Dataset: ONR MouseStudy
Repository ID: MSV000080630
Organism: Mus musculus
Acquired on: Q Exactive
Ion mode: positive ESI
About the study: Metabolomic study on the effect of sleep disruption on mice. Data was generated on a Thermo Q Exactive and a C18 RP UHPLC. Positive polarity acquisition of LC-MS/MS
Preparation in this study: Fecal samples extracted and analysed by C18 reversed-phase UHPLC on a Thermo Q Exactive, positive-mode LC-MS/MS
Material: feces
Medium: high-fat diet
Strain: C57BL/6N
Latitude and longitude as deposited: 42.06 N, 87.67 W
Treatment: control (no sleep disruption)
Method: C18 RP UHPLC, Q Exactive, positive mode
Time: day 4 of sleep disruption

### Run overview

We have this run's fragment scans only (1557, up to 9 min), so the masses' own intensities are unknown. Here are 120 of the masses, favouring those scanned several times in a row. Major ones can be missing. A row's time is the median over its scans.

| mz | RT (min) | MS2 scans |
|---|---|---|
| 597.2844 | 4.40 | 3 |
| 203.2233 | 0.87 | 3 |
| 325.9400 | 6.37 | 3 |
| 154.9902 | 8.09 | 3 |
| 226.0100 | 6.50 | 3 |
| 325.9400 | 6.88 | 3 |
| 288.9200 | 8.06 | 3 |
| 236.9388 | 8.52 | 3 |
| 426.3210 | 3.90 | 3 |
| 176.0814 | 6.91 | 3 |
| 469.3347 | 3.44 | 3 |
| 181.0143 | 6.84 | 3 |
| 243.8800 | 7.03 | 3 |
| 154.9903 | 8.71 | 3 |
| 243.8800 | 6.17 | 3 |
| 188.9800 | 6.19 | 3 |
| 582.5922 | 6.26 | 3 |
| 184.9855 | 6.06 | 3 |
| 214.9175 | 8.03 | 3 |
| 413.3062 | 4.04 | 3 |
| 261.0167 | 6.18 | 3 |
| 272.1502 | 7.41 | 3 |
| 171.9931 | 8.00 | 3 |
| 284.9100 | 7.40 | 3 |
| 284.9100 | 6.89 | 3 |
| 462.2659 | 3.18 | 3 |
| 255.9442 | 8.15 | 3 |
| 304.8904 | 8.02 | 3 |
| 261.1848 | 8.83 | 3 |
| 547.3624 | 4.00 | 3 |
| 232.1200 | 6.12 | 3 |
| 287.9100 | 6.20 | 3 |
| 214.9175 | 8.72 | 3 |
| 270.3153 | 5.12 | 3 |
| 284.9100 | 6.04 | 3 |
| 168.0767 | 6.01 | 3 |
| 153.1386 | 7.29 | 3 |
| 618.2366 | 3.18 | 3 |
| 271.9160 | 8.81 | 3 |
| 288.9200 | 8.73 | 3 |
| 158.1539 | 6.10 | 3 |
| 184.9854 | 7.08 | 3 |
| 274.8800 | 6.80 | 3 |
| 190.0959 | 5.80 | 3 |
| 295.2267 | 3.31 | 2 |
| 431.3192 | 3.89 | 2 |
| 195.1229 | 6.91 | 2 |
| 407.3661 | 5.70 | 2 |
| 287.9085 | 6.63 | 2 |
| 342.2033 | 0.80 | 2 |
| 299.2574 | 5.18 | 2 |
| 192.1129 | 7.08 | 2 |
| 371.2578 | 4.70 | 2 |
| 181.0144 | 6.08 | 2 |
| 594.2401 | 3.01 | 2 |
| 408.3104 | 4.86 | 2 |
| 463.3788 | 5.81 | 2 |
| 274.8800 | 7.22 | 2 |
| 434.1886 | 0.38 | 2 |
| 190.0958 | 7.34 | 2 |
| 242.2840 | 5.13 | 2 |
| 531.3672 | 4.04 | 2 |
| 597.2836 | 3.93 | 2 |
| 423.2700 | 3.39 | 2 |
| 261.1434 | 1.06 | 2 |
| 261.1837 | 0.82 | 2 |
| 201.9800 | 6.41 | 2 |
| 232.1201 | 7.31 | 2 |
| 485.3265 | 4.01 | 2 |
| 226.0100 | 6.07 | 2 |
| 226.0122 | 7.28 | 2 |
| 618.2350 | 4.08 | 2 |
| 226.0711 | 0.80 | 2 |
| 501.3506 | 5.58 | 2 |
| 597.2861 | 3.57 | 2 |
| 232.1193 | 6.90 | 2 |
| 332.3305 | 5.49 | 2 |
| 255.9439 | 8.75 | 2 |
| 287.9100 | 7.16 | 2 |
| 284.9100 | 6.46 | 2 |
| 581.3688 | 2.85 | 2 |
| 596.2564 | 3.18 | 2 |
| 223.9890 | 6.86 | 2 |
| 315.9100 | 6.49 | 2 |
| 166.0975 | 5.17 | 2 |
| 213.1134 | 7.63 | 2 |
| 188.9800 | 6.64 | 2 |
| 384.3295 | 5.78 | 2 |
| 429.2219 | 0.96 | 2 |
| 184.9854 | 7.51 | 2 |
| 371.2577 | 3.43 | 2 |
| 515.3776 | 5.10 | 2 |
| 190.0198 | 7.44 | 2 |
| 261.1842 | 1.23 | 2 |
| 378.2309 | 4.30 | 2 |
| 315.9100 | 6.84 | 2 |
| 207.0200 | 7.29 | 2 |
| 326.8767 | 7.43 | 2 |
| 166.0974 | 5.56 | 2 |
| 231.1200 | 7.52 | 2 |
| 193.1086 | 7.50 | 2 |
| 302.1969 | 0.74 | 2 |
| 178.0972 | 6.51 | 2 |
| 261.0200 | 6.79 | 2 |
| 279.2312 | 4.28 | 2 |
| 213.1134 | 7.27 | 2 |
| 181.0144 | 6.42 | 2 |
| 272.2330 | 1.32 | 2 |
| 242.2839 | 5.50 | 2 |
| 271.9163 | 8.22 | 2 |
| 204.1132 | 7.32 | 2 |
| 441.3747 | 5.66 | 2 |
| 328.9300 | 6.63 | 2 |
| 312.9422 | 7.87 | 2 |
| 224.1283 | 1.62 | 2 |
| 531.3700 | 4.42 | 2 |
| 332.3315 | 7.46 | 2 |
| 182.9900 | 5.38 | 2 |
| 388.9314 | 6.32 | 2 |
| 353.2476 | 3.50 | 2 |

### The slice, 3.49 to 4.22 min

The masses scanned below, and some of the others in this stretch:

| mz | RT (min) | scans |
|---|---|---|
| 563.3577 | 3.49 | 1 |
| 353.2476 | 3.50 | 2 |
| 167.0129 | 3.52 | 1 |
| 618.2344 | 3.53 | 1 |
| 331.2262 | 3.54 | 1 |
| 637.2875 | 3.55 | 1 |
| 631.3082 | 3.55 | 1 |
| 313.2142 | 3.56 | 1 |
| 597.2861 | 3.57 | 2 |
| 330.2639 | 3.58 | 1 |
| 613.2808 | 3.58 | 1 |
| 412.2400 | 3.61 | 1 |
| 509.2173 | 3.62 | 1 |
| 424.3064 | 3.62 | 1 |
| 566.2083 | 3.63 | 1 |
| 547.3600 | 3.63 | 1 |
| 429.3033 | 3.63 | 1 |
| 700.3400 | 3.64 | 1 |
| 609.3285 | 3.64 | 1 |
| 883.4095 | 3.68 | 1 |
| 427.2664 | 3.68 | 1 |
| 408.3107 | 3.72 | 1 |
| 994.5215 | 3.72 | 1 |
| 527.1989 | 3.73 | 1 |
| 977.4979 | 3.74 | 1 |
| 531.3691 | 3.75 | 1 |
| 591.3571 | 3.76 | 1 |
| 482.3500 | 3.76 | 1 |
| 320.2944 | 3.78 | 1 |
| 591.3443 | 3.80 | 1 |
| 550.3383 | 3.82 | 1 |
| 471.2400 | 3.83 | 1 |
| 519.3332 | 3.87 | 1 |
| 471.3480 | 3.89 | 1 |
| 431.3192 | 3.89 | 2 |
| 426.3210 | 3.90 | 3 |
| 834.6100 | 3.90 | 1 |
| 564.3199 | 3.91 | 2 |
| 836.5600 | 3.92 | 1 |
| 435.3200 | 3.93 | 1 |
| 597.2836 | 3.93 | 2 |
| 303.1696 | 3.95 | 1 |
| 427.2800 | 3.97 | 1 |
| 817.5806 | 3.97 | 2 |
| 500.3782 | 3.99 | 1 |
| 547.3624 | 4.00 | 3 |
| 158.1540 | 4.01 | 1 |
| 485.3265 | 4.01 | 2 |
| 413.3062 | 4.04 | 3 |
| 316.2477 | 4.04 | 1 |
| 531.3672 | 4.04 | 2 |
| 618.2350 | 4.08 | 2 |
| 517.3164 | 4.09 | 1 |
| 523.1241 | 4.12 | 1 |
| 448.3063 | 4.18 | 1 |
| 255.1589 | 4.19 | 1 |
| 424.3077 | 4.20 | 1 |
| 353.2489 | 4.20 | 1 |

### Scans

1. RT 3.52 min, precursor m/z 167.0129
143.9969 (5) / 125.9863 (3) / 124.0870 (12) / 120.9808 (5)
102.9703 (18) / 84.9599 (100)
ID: Reads as inorganic or metal-containing ion. Confidence 0.80.

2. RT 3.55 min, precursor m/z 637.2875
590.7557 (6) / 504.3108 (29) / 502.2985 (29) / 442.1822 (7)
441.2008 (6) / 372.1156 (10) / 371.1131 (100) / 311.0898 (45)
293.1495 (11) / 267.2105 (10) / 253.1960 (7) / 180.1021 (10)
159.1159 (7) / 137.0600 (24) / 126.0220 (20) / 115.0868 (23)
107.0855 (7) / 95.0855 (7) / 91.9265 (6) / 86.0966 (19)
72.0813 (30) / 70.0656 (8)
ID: By mass alone: 115.0868 C5H11N2O+, 107.0855 C8H11+, 95.0855 C7H11+, 86.0966 C5H12N+, 72.0813 C4H10N+, 70.0656 C4H8N+. Formula: undetermined. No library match.

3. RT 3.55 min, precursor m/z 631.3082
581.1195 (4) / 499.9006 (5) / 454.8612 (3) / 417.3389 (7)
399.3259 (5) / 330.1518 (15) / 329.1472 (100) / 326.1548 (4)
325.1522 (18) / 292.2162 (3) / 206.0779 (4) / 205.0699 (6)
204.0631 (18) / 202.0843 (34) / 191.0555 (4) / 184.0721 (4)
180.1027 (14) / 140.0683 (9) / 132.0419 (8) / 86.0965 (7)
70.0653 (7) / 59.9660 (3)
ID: Tentative composition C33H44N4NaO7+. Confidence 0.51.
Possible structures for C33H44N4O7 [M+Na]+ (probability):
- CCC1=C(C)C(Cc2[nH]c(Cc3[nH]c(CC4NC(=O)C(C)=C4CCO)c(C)c3CCC(=O)O)c(CCC(=O)O)c2C)NC1=O (25%)
- none of these (75%)
Peaks:
- 202.0843: C10H13NNaO2+
- 180.1027: C10H14NO2+
- 140.0683: C5H11NNaO2+
- 132.0419: C6H7NNaO+
- 86.0965: C5H12N+
- 70.0653: C4H8N+

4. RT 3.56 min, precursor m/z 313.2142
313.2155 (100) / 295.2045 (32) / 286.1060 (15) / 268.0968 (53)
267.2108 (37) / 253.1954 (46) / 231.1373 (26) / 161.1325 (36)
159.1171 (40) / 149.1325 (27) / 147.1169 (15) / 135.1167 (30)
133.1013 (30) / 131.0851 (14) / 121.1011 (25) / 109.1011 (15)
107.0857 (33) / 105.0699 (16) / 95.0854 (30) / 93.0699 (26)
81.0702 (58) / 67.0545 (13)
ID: Tentative composition C21H29O2+. Another ion of the same compound would help confirm this. Confidence 0.60.
Peaks:
- 313.2155: C21H29O2+ precursor
- 295.2045: C21H27O+ (H2O lost)
- 267.2108: C20H27+ (CH2O2 lost)
- 253.1954: C19H25+ (C2H4O2 lost)
- 231.1373: C15H19O2+ (C6H10 lost)
- 161.1325: C12H17+
- 159.1171: C12H15+
- 149.1325: C11H17+
- 147.1169: C11H15+
- 135.1167: C10H15+
- 133.1013: C10H13+
- 131.0851: C10H11+
- 121.1011: C9H13+
- 109.1011: C8H13+
- 107.0857: C8H11+
- 105.0699: C8H9+
- 95.0854: C7H11+
- 93.0699: C7H9+
- 81.0702: C6H9+
- 67.0545: C5H7+

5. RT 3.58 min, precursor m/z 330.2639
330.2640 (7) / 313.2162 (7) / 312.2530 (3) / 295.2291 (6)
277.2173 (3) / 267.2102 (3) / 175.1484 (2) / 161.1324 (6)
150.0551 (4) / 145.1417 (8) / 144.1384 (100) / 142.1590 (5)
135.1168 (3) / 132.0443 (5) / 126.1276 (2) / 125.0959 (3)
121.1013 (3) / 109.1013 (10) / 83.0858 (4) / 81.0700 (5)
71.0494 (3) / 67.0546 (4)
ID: C18H36NO4+; most likely C18H35NO4 as [M+H]+. No structure assigned. Confidence 0.82.
Peaks:
- 330.2640: C18H36NO4+ precursor
- 295.2291: C18H31O3+ (H2O + NH3 lost)
- 161.1324: C12H17+
- 144.1384: C8H18NO+
- 142.1590: C9H20N+
- 109.1013: C8H13+
- 81.0700: C6H9+
- 67.0546: C5H7+

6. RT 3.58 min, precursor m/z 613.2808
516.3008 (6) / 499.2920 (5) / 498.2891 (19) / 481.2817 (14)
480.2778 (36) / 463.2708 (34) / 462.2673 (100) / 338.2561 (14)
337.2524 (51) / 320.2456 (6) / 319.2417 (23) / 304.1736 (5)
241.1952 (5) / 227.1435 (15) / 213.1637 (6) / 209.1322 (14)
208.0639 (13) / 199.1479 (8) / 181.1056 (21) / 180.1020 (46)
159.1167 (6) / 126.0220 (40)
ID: [M+NH4]+ of C26H45NO10S2; a weak lead is 3-Sulfocholyltaurine, CC(CCC(=O)NCCS(=O)(=O)O)C1CCC2C3C(O)CC4CC(OS(=O)(=O)O)CCC4(C)C3CC(O)C12C or something close to it. Confidence 0.52. Class: Steroids and steroid derivatives.
Possible structures for C26H45NO10S2 [M+NH4]+ (probability):
- 3-Sulfocholyltaurine, CC(CCC(=O)NCCS(=O)(=O)O)C1CCC2C3C(O)CC4CC(OS(=O)(=O)O)CCC4(C)C3CC(O)C12C (28%)
- CC(CCC(=O)NCCS(=O)(=O)O)C1CCC2C3C(OS(=O)(=O)O)CC4CC(O)CCC4(C)C3CC(O)C12C (14%)
- CC(CCC(=O)NCCS(=O)(=O)O)C1CCC2C3C(O)CC4CC(O)CCC4(C)C3CC(OS(=O)(=O)O)C12C (in silico) (3%)
- none of these (55%)
Peaks:
- 516.3008: C26H46NO7S+ (H3NO3S lost)
- 498.2891: C23H48NO6S2+
- 241.1952: C18H25+
- 227.1435: C16H19O+
- 213.1637: C16H21+
- 208.0639: C7H14NO4S+
- 199.1479: C15H19+
- 180.1020: C10H14NO2+
- 159.1167: C12H15+
- 126.0220: C2H8NO3S+

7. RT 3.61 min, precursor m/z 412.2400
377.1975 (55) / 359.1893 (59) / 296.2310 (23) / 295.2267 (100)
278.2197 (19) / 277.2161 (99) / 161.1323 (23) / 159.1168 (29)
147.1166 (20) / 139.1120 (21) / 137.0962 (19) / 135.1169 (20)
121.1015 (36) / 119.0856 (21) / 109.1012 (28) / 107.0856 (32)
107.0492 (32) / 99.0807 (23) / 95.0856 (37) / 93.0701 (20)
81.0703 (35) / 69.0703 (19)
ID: C18H38NO7S+; most likely C18H34O7S as [M+NH4]+. No structure assigned. Confidence 0.85.
Peaks:
- 377.1975: C18H33O6S+ (H2O + NH3 lost)
- 359.1893: C18H31O5S+ (2 H2O + NH3 lost)
- 161.1323: C12H17+
- 159.1168: C12H15+
- 147.1166: C11H15+
- 139.1120: C9H15O+
- 137.0962: C9H13O+
- 135.1169: C10H15+
- 121.1015: C9H13+
- 119.0856: C9H11+
- 109.1012: C8H13+
- 107.0856: C8H11+
- 107.0492: C7H7O+
- 99.0807: C6H11O+
- 95.0856: C7H11+
- 93.0701: C7H9+
- 81.0703: C6H9+
- 69.0703: C5H9+

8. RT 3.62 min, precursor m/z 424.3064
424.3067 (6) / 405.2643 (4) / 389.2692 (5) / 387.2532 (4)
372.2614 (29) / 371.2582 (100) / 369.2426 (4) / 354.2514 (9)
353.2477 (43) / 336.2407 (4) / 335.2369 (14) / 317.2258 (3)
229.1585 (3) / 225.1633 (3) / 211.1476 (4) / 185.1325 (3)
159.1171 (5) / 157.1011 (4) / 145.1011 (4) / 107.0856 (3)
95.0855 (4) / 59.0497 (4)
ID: Likely 3-Dehydrocholic acid, CC(CCC(=O)O)C1CCC2C3C(O)CC4CC(=O)CCC4(C)C3CC(O)C12C or a close isomer (C24H38O5, [M+NH4]+). Confidence 0.82. Class: Steroids and steroid derivatives. This scan alone may not settle the call.
Possible structures for C24H38O5 [M+NH4]+ (probability):
- 3-Dehydrocholic acid, CC(CCC(=O)O)C1CCC2C3C(O)CC4CC(=O)CCC4(C)C3CC(O)C12C (35%)
- none of these (65%)
Peaks:
- 424.3067: C24H42NO5+ precursor
- 389.2692: C24H37O4+ (H2O + NH3 lost)
- 371.2582: C24H35O3+ (2 H2O + NH3 lost)
- 353.2477: C24H33O2+
- 335.2369: C24H31O+
- 159.1171: C12H15+

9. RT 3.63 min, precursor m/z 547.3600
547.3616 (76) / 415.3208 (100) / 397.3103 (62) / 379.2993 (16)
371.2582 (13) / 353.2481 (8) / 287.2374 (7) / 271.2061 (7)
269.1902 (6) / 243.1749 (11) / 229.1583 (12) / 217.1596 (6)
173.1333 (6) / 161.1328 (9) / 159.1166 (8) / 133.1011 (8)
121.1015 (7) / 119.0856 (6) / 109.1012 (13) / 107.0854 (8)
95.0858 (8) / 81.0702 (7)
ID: Tentative composition C30H52NaO7+. This scan alone may not settle the call. Confidence 0.68.
Possible structures for C30H52O7 [M+Na]+ (probability):
- CC(C)(O)C1CCC(C)(C2CCC(C)(C3CCC(C4(C)CCC(C5(C)CCC(C(C)(C)O)O5)O4)O3)O2)O1 (24%)
- Pseudodehydrothyrsiferol, C=C(CCC(O)C1(C)CCC(C(C)(C)O)O1)C1CCC2OC(C3(C)CCC(C(C)(C)O)O3)CCC2(C)O1 (3%)
- none of these (73%)
Peaks:
- 547.3616: C30H52NaO7+ precursor
- 371.2582: C22H36NaO3+
- 353.2481: C22H34NaO2+
- 287.2374: C20H31O+
- 271.2061: C19H27O+
- 269.1902: C19H25O+
- 243.1749: C17H23O+
- 217.1596: C15H21O+
- 173.1333: C13H17+
- 161.1328: C12H17+
- 159.1166: C12H15+
- 133.1011: C10H13+
- 121.1015: C9H13+
- 119.0856: C9H11+
- 109.1012: C8H13+
- 107.0854: C8H11+
- 95.0858: C7H11+
- 81.0702: C6H9+

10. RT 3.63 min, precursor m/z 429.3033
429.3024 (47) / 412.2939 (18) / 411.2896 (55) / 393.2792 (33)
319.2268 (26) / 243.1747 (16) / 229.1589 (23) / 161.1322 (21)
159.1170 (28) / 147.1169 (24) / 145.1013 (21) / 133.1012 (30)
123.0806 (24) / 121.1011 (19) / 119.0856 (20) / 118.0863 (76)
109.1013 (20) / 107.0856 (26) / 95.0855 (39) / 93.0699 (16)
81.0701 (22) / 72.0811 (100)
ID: The ion is C27H41O4+. This scan alone may not settle the call. Confidence 0.95.
Peaks:
- 429.3024: C27H41O4+ precursor
- 411.2896: C27H39O3+ (H2O lost)
- 393.2792: C27H37O2+ (2 H2O lost)
- 319.2268: C20H31O3+
- 243.1747: C17H23O+
- 229.1589: C16H21O+
- 161.1322: C12H17+
- 159.1170: C12H15+
- 147.1169: C11H15+
- 145.1013: C11H13+
- 133.1012: C10H13+
- 123.0806: C8H11O+
- 121.1011: C9H13+
- 119.0856: C9H11+
- 109.1013: C8H13+
- 107.0856: C8H11+
- 95.0855: C7H11+
- 93.0699: C7H9+
- 81.0701: C6H9+

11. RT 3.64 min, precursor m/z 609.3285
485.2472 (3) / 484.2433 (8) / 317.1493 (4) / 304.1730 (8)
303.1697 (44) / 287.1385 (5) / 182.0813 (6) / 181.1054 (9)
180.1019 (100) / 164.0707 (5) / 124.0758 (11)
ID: C33H45N4O7+; most likely C33H44N4O7 as [M+H]+. No structure assigned. Confidence 0.87. Class: Tetrapyrroles and derivatives.
Peaks:
- 484.2433: C26H34N3O6+
- 317.1493: C17H21N2O4+
- 303.1697: C17H23N2O3+
- 287.1385: C16H19N2O3+
- 182.0813: C9H12NO3+
- 180.1019: C10H14NO2+
- 164.0707: C9H10NO2+
- 124.0758: C7H10NO+

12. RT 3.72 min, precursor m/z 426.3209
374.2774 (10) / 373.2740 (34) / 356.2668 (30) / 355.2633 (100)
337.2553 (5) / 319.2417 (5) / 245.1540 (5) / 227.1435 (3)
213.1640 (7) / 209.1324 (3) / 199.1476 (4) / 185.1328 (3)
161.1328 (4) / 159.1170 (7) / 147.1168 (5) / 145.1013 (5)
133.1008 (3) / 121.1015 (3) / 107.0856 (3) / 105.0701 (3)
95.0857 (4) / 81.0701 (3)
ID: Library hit: cholic acid; C24H40O5; [M+NH4]+; CC(CCC(=O)O)C1CCC2C3C(O)CC4CC(O)CCC4(C)C3CC(O)C12C. Belongs to Lipids and lipid-like molecules > Steroids and steroid derivatives.
Peaks:
- 373.2740: C24H37O3+ (2 H2O + NH3 lost)
- 355.2633: C24H35O2+
- 337.2553: C24H33O+
- 227.1435: C16H19O+
- 213.1640: C16H21+
- 209.1324: C16H17+
- 199.1476: C15H19+
- 185.1328: C14H17+
- 161.1328: C12H17+
- 159.1170: C12H15+
- 147.1168: C11H15+
- 145.1013: C11H13+
- 133.1008: C10H13+
- 121.1015: C9H13+
- 107.0856: C8H11+
- 105.0701: C8H9+
- 95.0857: C7H11+
- 81.0701: C6H9+

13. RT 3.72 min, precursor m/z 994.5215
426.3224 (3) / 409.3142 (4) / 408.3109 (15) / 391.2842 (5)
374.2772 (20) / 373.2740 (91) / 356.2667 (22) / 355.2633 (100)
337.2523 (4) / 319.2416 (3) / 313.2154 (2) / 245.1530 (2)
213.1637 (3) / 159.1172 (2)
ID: The ion is C48H84NO16S2+. Another ion of the same compound would help confirm this. Confidence 0.91.
Peaks:
- 391.2842: C24H39O4+
- 373.2740: C24H37O3+
- 355.2633: C24H35O2+
- 337.2523: C24H33O+

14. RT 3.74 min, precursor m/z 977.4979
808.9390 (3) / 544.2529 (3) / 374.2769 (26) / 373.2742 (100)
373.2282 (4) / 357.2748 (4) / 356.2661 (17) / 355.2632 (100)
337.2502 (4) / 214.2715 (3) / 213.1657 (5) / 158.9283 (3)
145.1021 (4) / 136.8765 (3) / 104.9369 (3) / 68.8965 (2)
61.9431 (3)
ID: The ion is C48H81O16S2+. Confidence 1.00. Class: Steroids and steroid derivatives.
Possible structures for C24H40O8S [2M+H]+ (probability):
- Cholic acid 3-sulfate, CC(CCC(=O)O)C1CCC2C3C(O)CC4CC(OS(=O)(=O)O)CCC4(C)C3CC(O)C12C (13%)
- none of these (87%)
Peaks:
- 355.2632: C24H35O2+

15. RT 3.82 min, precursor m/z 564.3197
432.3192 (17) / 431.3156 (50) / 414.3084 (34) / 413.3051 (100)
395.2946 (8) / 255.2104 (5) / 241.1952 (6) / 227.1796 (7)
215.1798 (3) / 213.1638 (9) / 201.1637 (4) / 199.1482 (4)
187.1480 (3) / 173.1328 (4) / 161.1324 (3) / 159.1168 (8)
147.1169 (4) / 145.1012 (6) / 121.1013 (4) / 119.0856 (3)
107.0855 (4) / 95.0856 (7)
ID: C27H50NO9S+; most likely C27H46O9S as [M+NH4]+. No structure assigned. Confidence 0.98. Class: Steroids and steroid derivatives.
Peaks:
- 431.3156: C24H47O4S+
- 413.3051: C24H45O3S+
- 395.2946: C24H43O2S+
- 255.2104: C19H27+
- 241.1952: C18H25+
- 227.1796: C17H23+
- 213.1638: C16H21+
- 201.1637: C15H21+
- 199.1482: C15H19+
- 173.1328: C13H17+
- 159.1168: C12H15+
- 145.1012: C11H13+
- 95.0856: C7H11+

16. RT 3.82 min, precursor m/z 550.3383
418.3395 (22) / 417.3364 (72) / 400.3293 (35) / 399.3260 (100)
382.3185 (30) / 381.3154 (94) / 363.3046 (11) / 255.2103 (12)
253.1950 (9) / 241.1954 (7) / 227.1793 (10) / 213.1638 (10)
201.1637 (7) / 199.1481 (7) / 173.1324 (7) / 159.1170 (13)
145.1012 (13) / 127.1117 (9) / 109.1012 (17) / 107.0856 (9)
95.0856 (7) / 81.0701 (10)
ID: C27H52NO8S+; most likely C27H48O8S as [M+NH4]+. No structure assigned. Confidence 0.96. Class: Steroids and steroid derivatives.
Possible structures for C27H48O8S [M+NH4]+ (probability):
- CC(CCCC(C)(O)COS(=O)(=O)O)C1CCC2C3C(O)CC4CC(O)CCC4(C)C3CC(O)C12C (14%)
- 5b-Cyprinol sulfate, CC(CCCC(CO)COS(=O)(=O)O)C1CCC2C3C(O)CC4CC(O)CCC4(C)C3CC(O)C12C (6%)
- CC(CO)C(CCC(C)C1CCC2C3C(O)CC4CC(O)CCC4(C)C3CC(O)C12C)OS(=O)(=O)O (in silico) (3%)
- none of these (77%)
Peaks:
- 417.3364: C24H49O3S+
- 399.3260: C24H47O2S+
- 255.2103: C19H27+
- 253.1950: C19H25+
- 241.1954: C18H25+
- 227.1793: C17H23+
- 213.1638: C16H21+
- 201.1637: C15H21+
- 199.1481: C15H19+
- 173.1324: C13H17+
- 159.1170: C12H15+
- 145.1012: C11H13+
- 127.1117: C8H15O+
- 109.1012: C8H13+
- 107.0856: C8H11+
- 95.0856: C7H11+
- 81.0701: C6H9+

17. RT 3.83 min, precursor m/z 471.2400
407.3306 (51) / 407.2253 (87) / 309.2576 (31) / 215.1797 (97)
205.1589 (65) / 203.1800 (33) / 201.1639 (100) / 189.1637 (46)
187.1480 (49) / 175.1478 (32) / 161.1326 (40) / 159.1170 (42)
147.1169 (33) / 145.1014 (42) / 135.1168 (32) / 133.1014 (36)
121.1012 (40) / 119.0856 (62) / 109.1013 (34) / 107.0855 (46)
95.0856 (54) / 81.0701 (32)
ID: Formula only (level 4): C24H38O7S, [M+H]+.
Peaks:
- 407.2253: C23H35O4S+ (CH2O2 + H2O lost)
- 309.2576: C23H33+
- 215.1797: C16H23+
- 205.1589: C14H21O+
- 203.1800: C15H23+
- 201.1639: C15H21+
- 189.1637: C14H21+
- 187.1480: C14H19+
- 175.1478: C13H19+
- 161.1326: C12H17+
- 159.1170: C12H15+
- 147.1169: C11H15+
- 145.1014: C11H13+
- 135.1168: C10H15+
- 133.1014: C10H13+
- 121.1012: C9H13+
- 119.0856: C9H11+
- 109.1013: C8H13+
- 107.0855: C8H11+
- 95.0856: C7H11+
- 81.0701: C6H9+

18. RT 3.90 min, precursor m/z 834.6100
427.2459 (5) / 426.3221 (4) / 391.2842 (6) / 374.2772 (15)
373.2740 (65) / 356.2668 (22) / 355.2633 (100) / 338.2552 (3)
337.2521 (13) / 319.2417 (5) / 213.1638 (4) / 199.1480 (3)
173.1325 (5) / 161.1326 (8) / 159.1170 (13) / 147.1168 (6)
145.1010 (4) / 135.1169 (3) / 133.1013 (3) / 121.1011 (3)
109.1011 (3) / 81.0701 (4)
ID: Comes out with scan 12, and the two masses fit one molecule, C24H40O5, as [M+NH4]+ there and [2M+NH4]+ here. That would make the ion C48H84NO10+.
Peaks:
- 426.3221: C24H44NO5+
- 391.2842: C24H39O4+
- 373.2740: C24H37O3+
- 355.2633: C24H35O2+
- 337.2521: C24H33O+
- 319.2417: C24H31+
- 173.1325: C13H17+
- 161.1326: C12H17+
- 159.1170: C12H15+
- 147.1168: C11H15+
- 81.0701: C6H9+

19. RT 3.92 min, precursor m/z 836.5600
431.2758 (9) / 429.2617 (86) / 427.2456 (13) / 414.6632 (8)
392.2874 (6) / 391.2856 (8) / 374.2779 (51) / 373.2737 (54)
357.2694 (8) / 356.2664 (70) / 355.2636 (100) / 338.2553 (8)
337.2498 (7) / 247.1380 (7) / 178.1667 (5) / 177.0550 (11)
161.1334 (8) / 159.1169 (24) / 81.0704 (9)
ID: By mass alone: 161.1334 C12H17+, 159.1169 C12H15+, 81.0704 C6H9+. Formula: undetermined. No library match.

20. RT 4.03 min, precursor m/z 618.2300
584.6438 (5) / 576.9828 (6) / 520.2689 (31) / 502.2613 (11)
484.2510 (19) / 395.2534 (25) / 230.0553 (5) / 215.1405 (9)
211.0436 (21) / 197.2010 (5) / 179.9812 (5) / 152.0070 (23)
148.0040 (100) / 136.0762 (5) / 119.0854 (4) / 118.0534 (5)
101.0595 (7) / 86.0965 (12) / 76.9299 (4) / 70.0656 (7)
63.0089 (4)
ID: By mass alone: 86.0965 C5H12N+, 70.0656 C4H8N+. Formula: undetermined. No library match.

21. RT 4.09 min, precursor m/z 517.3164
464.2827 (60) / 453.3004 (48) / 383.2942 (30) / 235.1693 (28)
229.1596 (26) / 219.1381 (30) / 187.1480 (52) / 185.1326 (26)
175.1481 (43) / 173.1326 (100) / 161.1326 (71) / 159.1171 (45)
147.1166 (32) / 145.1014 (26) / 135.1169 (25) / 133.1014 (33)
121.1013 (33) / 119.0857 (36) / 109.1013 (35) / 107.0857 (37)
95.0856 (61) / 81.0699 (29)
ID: C30H45O7+; most likely C30H44O7 as [M+H]+. No structure assigned. Confidence 0.94.
Peaks:
- 453.3004: C29H41O4+ (CH2O2 + H2O lost)
- 383.2942: C26H39O2+
- 235.1693: C15H23O2+
- 229.1596: C16H21O+
- 219.1381: C14H19O2+
- 187.1480: C14H19+
- 185.1326: C14H17+
- 175.1481: C13H19+
- 173.1326: C13H17+
- 161.1326: C12H17+
- 159.1171: C12H15+
- 147.1166: C11H15+
- 145.1014: C11H13+
- 135.1169: C10H15+
- 133.1014: C10H13+
- 121.1013: C9H13+
- 119.0857: C9H11+
- 109.1013: C8H13+
- 107.0857: C8H11+
- 95.0856: C7H11+
- 81.0699: C6H9+

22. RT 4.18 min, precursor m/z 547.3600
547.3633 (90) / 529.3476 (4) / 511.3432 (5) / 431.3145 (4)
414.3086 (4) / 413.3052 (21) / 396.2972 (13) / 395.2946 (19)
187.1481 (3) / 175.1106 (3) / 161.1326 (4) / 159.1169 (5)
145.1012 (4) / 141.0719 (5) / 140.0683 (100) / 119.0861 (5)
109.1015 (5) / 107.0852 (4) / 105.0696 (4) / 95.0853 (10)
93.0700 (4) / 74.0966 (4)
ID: Tentative composition C32H51O7+. This scan alone may not settle the call.

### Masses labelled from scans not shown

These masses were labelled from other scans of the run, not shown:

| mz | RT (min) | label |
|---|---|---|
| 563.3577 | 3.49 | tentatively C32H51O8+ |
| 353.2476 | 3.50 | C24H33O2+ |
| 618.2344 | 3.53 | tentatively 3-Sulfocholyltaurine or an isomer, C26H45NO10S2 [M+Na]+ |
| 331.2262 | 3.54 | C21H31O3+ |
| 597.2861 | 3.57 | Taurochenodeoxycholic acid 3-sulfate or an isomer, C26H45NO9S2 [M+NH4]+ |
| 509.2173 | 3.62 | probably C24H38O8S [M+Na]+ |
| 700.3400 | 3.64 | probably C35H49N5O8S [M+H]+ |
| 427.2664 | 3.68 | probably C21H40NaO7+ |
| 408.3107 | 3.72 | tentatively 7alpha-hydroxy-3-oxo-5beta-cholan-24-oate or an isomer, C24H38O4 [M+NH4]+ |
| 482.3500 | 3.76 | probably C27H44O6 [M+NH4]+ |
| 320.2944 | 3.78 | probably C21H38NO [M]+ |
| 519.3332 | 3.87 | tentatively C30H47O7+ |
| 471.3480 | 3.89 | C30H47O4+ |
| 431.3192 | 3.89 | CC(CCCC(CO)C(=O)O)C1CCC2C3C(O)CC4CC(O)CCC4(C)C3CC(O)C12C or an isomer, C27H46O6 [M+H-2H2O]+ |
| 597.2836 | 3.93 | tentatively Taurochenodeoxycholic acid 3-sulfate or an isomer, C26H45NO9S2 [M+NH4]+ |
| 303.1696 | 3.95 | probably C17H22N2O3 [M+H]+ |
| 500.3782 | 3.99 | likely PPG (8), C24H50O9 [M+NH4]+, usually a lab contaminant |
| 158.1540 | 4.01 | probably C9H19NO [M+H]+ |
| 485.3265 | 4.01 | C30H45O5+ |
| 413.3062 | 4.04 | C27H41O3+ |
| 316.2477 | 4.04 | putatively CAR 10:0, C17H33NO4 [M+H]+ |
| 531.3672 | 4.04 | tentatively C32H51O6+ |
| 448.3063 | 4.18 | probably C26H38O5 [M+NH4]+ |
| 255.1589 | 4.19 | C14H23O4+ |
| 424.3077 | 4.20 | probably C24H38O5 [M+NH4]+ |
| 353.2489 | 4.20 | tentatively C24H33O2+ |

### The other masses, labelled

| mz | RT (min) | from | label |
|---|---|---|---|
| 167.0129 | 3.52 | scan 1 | probably an inorganic or metal-containing ion |
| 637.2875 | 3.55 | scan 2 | unknown |
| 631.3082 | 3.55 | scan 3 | tentatively C33H44N4NaO7+ |
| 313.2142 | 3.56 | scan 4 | tentatively C21H29O2+ |
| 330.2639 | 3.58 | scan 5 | probably C18H35NO4 [M+H]+ |
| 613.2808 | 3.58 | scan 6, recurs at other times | tentatively 3-Sulfocholyltaurine or an isomer, C26H45NO10S2 [M+NH4]+ (perhaps background, or a peak's tail) |
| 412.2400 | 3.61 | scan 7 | probably C18H34O7S [M+NH4]+ |
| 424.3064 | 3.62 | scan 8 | likely 3-Dehydrocholic acid or an isomer, C24H38O5 [M+NH4]+ |
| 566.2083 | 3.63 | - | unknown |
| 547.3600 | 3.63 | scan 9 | tentatively C30H52NaO7+ |
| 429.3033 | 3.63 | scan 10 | probably C27H41O4+ |
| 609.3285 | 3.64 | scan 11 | probably C33H44N4O7 [M+H]+ |
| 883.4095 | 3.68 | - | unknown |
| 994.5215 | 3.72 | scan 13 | probably C48H84NO16S2+ |
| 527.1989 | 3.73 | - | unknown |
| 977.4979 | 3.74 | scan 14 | C48H81O16S2+ |
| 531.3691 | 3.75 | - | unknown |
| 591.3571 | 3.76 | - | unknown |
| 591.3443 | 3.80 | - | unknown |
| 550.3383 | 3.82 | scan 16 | probably C27H48O8S [M+NH4]+ |
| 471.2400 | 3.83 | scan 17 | probably C24H38O7S [M+H]+ |
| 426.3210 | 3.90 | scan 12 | putatively cholic acid, C24H40O5 [M+NH4]+ |
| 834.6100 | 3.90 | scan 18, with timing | probably [2M+NH4]+ of the molecule that gives 426.3210 (putatively cholic acid) |
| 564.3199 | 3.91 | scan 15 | probably C27H46O9S [M+NH4]+ |
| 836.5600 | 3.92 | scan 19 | unknown |
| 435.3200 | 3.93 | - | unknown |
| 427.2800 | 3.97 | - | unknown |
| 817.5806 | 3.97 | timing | probably [2M+H]+ of the molecule that gives 426.3210 (putatively cholic acid) |
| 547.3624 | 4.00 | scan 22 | tentatively C32H51O7+ |
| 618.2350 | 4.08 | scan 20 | unknown |
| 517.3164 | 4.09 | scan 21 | probably C30H44O7 [M+H]+ |
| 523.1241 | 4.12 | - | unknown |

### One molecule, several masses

- At 3.90 min, 3 masses probably come from one molecule, putatively cholic acid (C24H40O5): 426.3210 [M+NH4]+, 817.5806 [2M+H]+ and 834.6100 [2M+NH4]+.